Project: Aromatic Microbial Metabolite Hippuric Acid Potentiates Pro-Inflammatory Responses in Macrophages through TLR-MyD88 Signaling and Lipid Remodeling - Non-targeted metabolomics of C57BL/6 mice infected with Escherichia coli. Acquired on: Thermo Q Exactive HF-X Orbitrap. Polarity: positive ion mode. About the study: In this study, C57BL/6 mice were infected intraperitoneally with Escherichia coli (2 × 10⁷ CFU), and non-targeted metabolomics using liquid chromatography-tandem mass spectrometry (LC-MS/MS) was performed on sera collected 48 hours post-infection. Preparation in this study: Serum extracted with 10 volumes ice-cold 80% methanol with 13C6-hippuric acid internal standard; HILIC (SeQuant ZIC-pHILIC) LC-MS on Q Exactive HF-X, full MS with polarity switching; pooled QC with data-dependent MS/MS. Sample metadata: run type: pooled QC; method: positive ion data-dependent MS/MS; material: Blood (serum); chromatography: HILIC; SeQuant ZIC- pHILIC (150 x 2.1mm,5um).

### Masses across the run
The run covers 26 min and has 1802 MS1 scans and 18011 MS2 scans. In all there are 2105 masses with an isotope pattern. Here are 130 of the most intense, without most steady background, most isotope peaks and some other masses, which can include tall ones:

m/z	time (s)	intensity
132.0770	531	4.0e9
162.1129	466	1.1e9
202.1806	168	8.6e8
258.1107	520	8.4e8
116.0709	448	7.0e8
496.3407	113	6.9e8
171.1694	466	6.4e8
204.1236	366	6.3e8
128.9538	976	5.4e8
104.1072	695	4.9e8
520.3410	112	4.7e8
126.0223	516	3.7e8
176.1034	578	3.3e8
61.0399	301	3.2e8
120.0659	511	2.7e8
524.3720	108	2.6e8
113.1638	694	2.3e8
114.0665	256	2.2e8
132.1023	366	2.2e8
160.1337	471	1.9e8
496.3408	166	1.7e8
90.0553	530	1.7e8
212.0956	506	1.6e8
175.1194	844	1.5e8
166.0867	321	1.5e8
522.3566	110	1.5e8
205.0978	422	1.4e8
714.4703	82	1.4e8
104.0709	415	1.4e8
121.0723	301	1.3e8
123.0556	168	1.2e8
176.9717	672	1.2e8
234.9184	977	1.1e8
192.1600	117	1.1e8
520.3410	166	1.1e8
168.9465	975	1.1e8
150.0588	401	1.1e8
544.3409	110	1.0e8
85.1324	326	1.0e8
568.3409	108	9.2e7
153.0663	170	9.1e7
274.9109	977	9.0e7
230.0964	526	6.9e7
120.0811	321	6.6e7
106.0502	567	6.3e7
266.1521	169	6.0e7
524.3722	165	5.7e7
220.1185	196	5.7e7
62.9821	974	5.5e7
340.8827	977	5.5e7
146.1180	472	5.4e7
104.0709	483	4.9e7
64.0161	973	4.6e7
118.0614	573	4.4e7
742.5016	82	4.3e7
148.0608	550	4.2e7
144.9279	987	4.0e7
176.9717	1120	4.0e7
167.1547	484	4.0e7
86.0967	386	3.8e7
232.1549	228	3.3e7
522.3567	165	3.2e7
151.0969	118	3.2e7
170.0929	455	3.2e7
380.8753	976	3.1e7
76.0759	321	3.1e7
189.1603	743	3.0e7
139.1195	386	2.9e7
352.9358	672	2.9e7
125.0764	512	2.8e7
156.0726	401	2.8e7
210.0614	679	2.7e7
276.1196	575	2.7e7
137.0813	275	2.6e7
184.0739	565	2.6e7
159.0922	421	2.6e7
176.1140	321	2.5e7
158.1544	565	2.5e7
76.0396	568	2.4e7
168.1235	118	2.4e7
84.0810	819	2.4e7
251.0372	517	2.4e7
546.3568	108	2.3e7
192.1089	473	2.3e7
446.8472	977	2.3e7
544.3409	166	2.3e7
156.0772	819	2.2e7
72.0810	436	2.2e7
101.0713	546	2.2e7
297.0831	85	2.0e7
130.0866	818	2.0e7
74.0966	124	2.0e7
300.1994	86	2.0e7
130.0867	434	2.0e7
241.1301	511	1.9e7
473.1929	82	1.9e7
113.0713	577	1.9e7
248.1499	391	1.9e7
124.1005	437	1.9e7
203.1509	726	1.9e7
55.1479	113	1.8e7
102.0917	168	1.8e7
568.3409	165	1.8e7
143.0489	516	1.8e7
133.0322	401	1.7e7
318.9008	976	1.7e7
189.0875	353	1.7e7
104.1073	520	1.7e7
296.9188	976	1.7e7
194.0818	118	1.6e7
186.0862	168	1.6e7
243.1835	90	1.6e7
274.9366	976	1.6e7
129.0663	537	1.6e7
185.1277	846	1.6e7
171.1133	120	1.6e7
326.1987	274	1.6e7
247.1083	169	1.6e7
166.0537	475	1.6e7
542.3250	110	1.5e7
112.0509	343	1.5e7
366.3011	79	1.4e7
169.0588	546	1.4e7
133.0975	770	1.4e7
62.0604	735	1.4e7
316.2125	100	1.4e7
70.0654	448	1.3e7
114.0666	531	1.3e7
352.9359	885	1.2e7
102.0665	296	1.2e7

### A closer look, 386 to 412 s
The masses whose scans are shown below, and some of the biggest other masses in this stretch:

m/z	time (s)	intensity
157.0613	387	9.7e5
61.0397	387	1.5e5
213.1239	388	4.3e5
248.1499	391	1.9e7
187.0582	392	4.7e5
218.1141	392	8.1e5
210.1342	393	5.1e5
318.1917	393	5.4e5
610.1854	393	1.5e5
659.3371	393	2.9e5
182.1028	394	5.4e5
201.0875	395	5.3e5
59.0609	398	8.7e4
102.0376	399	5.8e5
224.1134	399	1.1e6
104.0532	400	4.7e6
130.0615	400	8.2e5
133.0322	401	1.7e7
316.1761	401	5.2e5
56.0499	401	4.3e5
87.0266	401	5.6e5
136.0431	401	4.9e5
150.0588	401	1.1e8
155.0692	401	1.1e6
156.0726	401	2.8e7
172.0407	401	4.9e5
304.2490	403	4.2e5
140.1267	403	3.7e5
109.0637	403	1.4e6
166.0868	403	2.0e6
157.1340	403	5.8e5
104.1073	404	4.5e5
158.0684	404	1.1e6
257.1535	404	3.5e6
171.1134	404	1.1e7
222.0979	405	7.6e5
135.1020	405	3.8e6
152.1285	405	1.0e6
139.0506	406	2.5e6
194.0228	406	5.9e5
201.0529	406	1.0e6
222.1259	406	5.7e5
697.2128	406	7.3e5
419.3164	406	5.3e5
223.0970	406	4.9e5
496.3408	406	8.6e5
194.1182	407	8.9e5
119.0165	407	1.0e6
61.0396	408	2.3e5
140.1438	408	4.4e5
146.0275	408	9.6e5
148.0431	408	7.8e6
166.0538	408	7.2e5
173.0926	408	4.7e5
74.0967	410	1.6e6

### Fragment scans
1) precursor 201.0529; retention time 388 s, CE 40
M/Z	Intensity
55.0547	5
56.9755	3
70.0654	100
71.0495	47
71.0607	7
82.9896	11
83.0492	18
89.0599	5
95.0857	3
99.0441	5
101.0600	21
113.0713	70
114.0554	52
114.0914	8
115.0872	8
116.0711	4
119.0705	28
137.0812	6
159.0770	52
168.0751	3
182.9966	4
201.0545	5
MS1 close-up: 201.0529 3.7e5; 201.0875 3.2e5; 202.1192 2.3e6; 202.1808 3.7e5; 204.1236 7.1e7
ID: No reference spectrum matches. No confident formula. Small ions: 137.0812 C5H13O4+, 119.0705 C5H11O3+, 114.0554 C5H8NO2+, 113.0713 C5H9N2O+, 89.0599 C4H9O2+, 83.0492 C5H7O+, 71.0607 C3H7N2+, 71.0495 C4H7O+, 70.0654 C4H8N+, 55.0547 C4H7+. Commonly read as 70.0654 (proline immonium), though other structures fit.

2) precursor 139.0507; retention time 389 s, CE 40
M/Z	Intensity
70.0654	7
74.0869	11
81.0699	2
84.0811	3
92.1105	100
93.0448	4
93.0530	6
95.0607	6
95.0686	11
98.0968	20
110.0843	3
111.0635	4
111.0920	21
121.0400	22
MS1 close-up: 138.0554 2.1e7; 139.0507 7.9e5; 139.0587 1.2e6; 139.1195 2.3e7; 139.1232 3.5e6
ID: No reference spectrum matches. No confident formula. Small ions: 95.0607 C5H7N2+. The spectrum may be mixed.

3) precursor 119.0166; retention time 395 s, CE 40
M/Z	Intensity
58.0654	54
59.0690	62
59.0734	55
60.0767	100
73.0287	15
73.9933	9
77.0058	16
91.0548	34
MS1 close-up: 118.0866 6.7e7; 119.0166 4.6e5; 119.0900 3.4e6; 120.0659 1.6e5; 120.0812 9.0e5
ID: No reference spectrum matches. No confident formula. Small ions: 73.0287 C3H5O2+. The spectrum may be mixed.

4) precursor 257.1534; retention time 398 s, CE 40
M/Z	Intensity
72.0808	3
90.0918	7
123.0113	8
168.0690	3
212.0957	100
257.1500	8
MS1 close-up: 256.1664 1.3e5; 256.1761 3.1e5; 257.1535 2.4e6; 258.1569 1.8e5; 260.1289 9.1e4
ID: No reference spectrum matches. No confident formula. Losses from the precursor: C2H7N to 212.0957. Small ions: 90.0918 C4H12NO+.

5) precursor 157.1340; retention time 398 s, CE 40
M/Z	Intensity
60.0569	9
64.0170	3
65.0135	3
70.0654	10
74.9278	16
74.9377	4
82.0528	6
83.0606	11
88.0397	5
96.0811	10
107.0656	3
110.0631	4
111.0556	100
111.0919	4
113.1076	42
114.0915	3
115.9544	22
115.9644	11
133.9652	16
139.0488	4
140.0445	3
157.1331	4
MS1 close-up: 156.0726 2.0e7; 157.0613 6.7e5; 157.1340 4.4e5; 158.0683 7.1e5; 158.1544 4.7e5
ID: Composition C8H17N2O+; not identified further. Another ion of the same compound would help confirm this. Much of the strong signal is not assigned to this ion. The spectrum may be mixed.

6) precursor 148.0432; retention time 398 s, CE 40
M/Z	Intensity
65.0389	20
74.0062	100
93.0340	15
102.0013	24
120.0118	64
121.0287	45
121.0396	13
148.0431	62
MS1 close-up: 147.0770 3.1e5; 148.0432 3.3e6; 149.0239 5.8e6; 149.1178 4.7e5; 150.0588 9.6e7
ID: Tentative composition C5H10NO2S+. Another ion of the same compound would help confirm this. (p = 0.79).
Peaks: 65.0389 C5H5+ | 74.0062 C2H4NS+ | 102.0013 C3H4NOS+ | 120.0118 C3H6NO2S+ | 148.0431 C5H10NO2S+ precursor

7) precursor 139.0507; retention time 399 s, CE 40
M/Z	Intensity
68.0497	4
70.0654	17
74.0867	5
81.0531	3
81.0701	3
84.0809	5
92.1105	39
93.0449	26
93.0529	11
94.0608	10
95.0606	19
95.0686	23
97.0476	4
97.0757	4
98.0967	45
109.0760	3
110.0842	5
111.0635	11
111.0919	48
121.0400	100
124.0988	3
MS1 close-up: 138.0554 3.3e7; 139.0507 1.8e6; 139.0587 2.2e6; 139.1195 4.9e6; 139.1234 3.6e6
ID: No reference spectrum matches. No confident formula. Losses from the precursor: H2O to 121.0400. Small ions: 95.0606 C5H7N2+, 93.0449 C5H5N2+. The spectrum may be mixed.

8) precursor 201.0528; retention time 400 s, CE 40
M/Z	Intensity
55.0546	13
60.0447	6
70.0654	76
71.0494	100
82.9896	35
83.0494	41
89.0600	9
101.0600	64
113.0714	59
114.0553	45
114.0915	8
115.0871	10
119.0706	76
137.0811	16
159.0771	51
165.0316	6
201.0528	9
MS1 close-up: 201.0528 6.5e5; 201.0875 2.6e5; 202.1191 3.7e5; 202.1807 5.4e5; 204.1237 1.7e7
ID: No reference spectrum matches. No confident formula. Small ions: 137.0811 C5H13O4+, 119.0706 C5H11O3+, 114.0553 C5H8NO2+, 113.0714 C5H9N2O+, 101.0600 C5H9O2+, 89.0600 C4H9O2+, 83.0494 C5H7O+, 71.0494 C4H7O+, 70.0654 C4H8N+, 60.0447 C2H6NO+, 55.0546 C4H7+. Commonly read as 70.0654 (proline immonium), though other structures fit.

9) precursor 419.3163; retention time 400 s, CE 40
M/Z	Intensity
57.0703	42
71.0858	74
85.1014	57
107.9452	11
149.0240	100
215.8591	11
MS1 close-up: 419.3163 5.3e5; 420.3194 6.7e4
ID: Composition C26H43O4+; not identified further. (p = 1.00). Likely class: Benzene and substituted derivatives.
Peaks: 57.0703 C4H9+ | 71.0858 C5H11+ | 85.1014 C6H13+ | 149.0240 C8H5O3+

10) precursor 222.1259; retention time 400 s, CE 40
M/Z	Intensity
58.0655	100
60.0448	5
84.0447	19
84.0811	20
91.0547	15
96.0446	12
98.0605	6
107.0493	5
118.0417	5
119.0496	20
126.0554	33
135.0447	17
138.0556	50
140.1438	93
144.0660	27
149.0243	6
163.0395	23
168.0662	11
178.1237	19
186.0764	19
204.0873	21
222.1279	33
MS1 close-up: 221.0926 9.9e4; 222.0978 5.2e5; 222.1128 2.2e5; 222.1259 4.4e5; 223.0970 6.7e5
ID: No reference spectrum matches. No confident formula. Small ions: 140.1438 C9H18N+, 138.0556 C7H8NO2+, 126.0554 C6H8NO2+, 98.0605 C5H8NO+, 96.0446 C5H6NO+, 91.0547 C7H7+, 84.0811 C5H10N+, 84.0447 C4H6NO+, 58.0655 C3H8N+. Commonly read as 91.0547 (benzyl or tropylium), 84.0811 (lysine or pipecolate immonium), 84.0447 (glutamate or glutamine fragment), though other structures fit. The spectrum may be mixed.

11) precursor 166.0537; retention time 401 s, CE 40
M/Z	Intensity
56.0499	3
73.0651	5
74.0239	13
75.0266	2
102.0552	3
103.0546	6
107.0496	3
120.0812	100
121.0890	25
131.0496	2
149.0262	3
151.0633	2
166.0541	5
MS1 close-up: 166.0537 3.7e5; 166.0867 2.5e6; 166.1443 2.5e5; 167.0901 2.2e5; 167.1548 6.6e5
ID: Tentative composition C5H12NO3S+. The spectrum may be mixed.

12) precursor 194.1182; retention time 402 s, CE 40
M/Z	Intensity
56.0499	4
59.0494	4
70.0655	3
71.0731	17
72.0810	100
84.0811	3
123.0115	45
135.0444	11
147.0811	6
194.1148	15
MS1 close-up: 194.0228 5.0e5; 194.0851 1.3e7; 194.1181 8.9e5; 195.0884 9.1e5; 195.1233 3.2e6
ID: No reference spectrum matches. No confident formula. Small ions: 72.0810 C4H10N+. The spectrum may be mixed.

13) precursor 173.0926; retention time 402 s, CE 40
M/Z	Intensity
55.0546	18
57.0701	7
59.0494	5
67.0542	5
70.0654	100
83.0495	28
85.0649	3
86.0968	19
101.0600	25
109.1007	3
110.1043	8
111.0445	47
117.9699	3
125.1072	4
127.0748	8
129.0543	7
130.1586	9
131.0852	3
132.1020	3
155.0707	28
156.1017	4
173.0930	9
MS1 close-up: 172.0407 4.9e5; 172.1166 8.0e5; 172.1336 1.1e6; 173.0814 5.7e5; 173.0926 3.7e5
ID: Likely formula C7H12N2O3 ([M+H]+, ion C7H13N2O3+). (p = 0.85) Likely class: Carboxylic acids and derivatives. The spectrum may be mixed.
Peaks: 55.0546 C4H7+ | 57.0701 C4H9+ | 59.0494 C3H7O+ | 67.0542 C5H7+ | 70.0654 C4H8N+ | 83.0495 C5H7O+ | 86.0968 C5H12N+ | 101.0600 C5H9O2+ | 111.0445 C6H7O2+ | 129.0543 C6H9O3+ | 173.0930 C7H13N2O3+ precursor

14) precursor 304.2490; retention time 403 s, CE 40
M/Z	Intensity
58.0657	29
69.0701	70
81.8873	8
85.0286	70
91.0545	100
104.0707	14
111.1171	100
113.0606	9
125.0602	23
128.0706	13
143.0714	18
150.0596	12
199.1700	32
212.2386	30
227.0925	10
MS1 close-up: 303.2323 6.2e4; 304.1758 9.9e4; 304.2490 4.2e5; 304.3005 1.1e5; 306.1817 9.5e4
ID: Composition C16H34NO4+; not identified further. (p = 0.99).
Peaks: 69.0701 C5H9+ | 85.0286 C4H5O2+ | 91.0545 C7H7+ | 111.1171 C8H15+ | 113.0606 C6H9O2+ | 125.0602 C7H9O2+ | 143.0714 C7H11O3+ | 199.1700 C12H23O2+ | 212.2386 C14H30N+

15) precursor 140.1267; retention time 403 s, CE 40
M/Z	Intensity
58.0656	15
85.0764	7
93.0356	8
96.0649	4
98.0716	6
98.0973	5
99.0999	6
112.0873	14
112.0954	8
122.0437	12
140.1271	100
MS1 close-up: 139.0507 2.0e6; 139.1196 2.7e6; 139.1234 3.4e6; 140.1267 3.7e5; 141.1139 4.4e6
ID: Composition C8H15N2+; not identified further. What was isolated is the M+1 isotope of that ion. The spectrum may be mixed.

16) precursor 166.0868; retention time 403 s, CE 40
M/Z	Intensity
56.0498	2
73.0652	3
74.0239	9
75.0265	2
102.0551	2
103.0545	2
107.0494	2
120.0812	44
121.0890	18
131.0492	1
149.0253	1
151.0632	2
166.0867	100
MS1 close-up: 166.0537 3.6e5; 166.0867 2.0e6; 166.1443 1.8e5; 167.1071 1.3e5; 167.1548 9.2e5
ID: Composition C9H12NO2+; not identified further. (p = 1.00). Likely class: Carboxylic acids and derivatives.
Peaks: 56.0498 C3H6N+ | 73.0652 C4H9O+ | 74.0239 C2H4NO2+ | 103.0545 C8H7+ | 120.0812 C8H10N+ | 121.0890 C8H11N+• | 166.0867 C9H12NO2+ precursor

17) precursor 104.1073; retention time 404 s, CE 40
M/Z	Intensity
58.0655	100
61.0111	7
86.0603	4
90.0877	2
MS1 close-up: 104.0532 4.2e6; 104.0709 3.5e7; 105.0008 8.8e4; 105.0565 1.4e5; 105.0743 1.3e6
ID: Composition C5H14NO+; not identified further. May be an in-source fragment. (p = 0.98).
Peaks: 58.0655 C3H8N+

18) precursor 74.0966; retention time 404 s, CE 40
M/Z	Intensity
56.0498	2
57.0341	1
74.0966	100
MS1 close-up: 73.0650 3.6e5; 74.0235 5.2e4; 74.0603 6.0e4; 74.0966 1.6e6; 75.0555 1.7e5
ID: Composition C4H12N+; not identified further.

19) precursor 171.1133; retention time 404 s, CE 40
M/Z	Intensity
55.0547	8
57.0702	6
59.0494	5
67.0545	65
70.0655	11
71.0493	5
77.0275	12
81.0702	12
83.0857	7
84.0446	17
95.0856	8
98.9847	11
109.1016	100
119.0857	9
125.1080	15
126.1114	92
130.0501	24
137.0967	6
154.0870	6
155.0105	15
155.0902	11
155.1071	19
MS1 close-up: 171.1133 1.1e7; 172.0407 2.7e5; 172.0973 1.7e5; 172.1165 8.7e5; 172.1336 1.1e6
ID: Composition C8H15N2O2+; not identified further.

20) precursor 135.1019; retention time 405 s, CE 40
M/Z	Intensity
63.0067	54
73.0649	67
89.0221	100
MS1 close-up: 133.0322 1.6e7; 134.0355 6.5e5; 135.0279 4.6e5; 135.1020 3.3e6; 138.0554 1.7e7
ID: Likely formula C6H14O3 ([M+H]+, ion C6H15O3+).

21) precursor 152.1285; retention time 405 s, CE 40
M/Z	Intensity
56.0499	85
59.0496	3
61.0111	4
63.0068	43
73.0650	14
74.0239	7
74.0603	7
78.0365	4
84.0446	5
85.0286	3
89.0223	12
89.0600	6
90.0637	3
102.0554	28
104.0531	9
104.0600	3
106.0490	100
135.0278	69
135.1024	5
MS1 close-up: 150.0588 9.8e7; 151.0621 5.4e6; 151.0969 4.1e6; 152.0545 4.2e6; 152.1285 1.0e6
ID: Composition C6H18NO3+; not identified further. Much of the strong signal is not assigned to this ion. The spectrum may be mixed.

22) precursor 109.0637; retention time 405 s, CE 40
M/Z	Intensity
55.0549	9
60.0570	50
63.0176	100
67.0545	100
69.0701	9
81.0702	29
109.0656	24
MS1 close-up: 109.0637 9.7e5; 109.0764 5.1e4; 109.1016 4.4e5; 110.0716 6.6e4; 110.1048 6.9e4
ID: Tentative composition C7H9O+.

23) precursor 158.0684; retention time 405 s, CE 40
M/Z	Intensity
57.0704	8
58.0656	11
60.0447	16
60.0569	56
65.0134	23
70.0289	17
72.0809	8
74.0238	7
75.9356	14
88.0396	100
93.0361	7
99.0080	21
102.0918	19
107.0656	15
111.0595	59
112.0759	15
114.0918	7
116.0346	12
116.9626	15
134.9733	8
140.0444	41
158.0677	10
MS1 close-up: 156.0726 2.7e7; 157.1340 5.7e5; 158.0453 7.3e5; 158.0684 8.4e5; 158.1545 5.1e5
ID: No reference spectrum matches. No confident formula. Small ions: 116.0346 C4H6NO3+, 112.0759 C6H10NO+, 99.0080 C4H3O3+, 88.0396 C3H6NO2+. The spectrum may be mixed.

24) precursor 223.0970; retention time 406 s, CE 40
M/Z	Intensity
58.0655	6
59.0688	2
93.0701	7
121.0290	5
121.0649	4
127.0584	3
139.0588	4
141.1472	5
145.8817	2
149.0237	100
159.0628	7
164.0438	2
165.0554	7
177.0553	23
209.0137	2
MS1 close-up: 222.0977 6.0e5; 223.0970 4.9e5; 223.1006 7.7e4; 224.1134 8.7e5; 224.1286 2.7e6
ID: [M+H]+ of C12H14O4; a weak lead is Diethyl phthalate, CCOC(=O)c1ccccc1C(=O)OCC or something close to it. (p = 0.59). Likely class: Benzene and substituted derivatives.
Peaks: 93.0701 C7H9+ | 121.0290 C7H5O2+ | 149.0237 C8H5O3+ | 165.0554 C9H9O3+ | 177.0553 C10H9O3+
Structure candidates for C12H14O4 [M+H]+, most likely first: Diethyl phthalate, CCOC(=O)c1ccccc1C(=O)OCC (35%) | not listed (65%)

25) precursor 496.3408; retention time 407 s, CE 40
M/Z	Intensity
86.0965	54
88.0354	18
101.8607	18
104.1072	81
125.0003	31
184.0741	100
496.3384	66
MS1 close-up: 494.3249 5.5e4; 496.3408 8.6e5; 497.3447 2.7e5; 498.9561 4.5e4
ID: Level 3: LPC 16:0 | C24H50NO7P | [M+H]+.
Peaks: 86.0965 C5H12N+ | 104.1072 C5H14NO+ | 125.0003 C2H6O4P+ | 184.0741 C5H15NO4P+ | 496.3384 C24H51NO7P+ precursor

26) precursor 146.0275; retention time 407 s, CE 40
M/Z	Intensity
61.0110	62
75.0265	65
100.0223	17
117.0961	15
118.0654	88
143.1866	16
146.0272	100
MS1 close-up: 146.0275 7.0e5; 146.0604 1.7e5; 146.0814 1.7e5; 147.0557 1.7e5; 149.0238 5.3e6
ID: Likely formula C5H7NO2S ([M+H]+, ion C5H8NO2S+). This scan alone may not settle the call. (p = 0.71).
Peaks: 61.0110 C2H5S+ | 75.0265 C3H7S+ | 100.0223 C4H6NS+ | 146.0272 C5H8NO2S+ precursor

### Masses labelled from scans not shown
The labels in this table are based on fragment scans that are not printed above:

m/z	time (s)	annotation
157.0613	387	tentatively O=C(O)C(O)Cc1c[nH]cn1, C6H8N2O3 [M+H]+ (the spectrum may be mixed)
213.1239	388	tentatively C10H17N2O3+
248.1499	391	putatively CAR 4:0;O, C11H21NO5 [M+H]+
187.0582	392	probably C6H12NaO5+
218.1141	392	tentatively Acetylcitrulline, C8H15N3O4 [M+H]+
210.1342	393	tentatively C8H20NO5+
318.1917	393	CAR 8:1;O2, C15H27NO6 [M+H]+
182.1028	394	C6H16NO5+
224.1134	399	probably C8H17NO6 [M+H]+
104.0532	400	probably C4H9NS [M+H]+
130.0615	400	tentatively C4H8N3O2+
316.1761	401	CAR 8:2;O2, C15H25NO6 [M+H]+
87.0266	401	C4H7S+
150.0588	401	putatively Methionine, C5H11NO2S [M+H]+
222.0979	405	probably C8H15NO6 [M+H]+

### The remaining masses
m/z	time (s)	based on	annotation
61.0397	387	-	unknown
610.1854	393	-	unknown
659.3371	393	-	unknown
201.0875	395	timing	probably [M+H-NH3]+ of the molecule that gives 218.1141 (tentatively Acetylcitrulline)
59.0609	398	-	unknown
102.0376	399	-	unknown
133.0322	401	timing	probably [M+H-NH3]+ of the molecule that gives 150.0588 (putatively Methionine)
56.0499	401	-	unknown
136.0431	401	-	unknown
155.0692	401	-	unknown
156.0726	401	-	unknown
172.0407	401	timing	probably [M+Na]+ of the molecule that gives 150.0588 (putatively Methionine)
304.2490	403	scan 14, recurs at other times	C16H34NO4+ (perhaps background, or a peak's tail)
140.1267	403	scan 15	perhaps an isotope peak of C8H15N2+
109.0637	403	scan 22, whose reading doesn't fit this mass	unknown
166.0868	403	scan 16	C9H12NO2+
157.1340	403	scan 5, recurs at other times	probably C8H17N2O+ (the spectrum may be mixed) (perhaps background, or a peak's tail)
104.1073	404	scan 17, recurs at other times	C5H14NO+ (perhaps background, or a peak's tail)
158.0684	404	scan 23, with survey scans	probably an isotope peak of 156.0726
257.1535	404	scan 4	unknown
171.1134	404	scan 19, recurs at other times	probably C8H15N2O2+ (perhaps background, or a peak's tail)
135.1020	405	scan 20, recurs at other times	probably C6H14O3 [M+H]+ (perhaps background, or a peak's tail)
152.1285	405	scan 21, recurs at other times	probably C6H18NO3+ (the spectrum may be mixed) (perhaps background, or a peak's tail)
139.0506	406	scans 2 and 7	unknown
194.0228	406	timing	probably [M+2Na-H]+ of the molecule that gives 150.0588 (putatively Methionine)
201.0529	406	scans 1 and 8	unknown
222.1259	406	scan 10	unknown
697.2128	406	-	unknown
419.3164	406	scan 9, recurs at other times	C26H43O4+ (perhaps background, or a peak's tail)
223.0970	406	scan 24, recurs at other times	tentatively Diethyl phthalate or an isomer, C12H14O4 [M+H]+, usually a lab contaminant (perhaps background, or a peak's tail)
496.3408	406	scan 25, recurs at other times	LPC 16:0, C24H50NO7P [M+H]+ (perhaps background, or a peak's tail)
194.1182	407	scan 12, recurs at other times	unknown (perhaps background, or a peak's tail)
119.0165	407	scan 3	unknown
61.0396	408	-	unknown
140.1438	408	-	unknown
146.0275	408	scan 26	probably C5H7NO2S [M+H]+
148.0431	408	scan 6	tentatively C5H10NO2S+
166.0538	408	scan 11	tentatively C5H12NO3S+ (the spectrum may be mixed)
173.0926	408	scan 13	probably C7H12N2O3 [M+H]+ (the spectrum may be mixed)
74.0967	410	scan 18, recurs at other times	probably C4H12N+ (perhaps background, or a peak's tail)

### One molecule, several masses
- At 392 s, 2 masses probably come from one molecule, tentatively Acetylcitrulline (C8H15N3O4): 218.1141 [M+H]+ and 201.0875 [M+H-NH3]+.
- At 401 s, 4 masses probably come from one molecule, putatively Methionine (C5H11NO2S): 150.0588 [M+H]+, 172.0407 [M+Na]+, 194.0228 [M+2Na-H]+ and 133.0322 [M+H-NH3]+.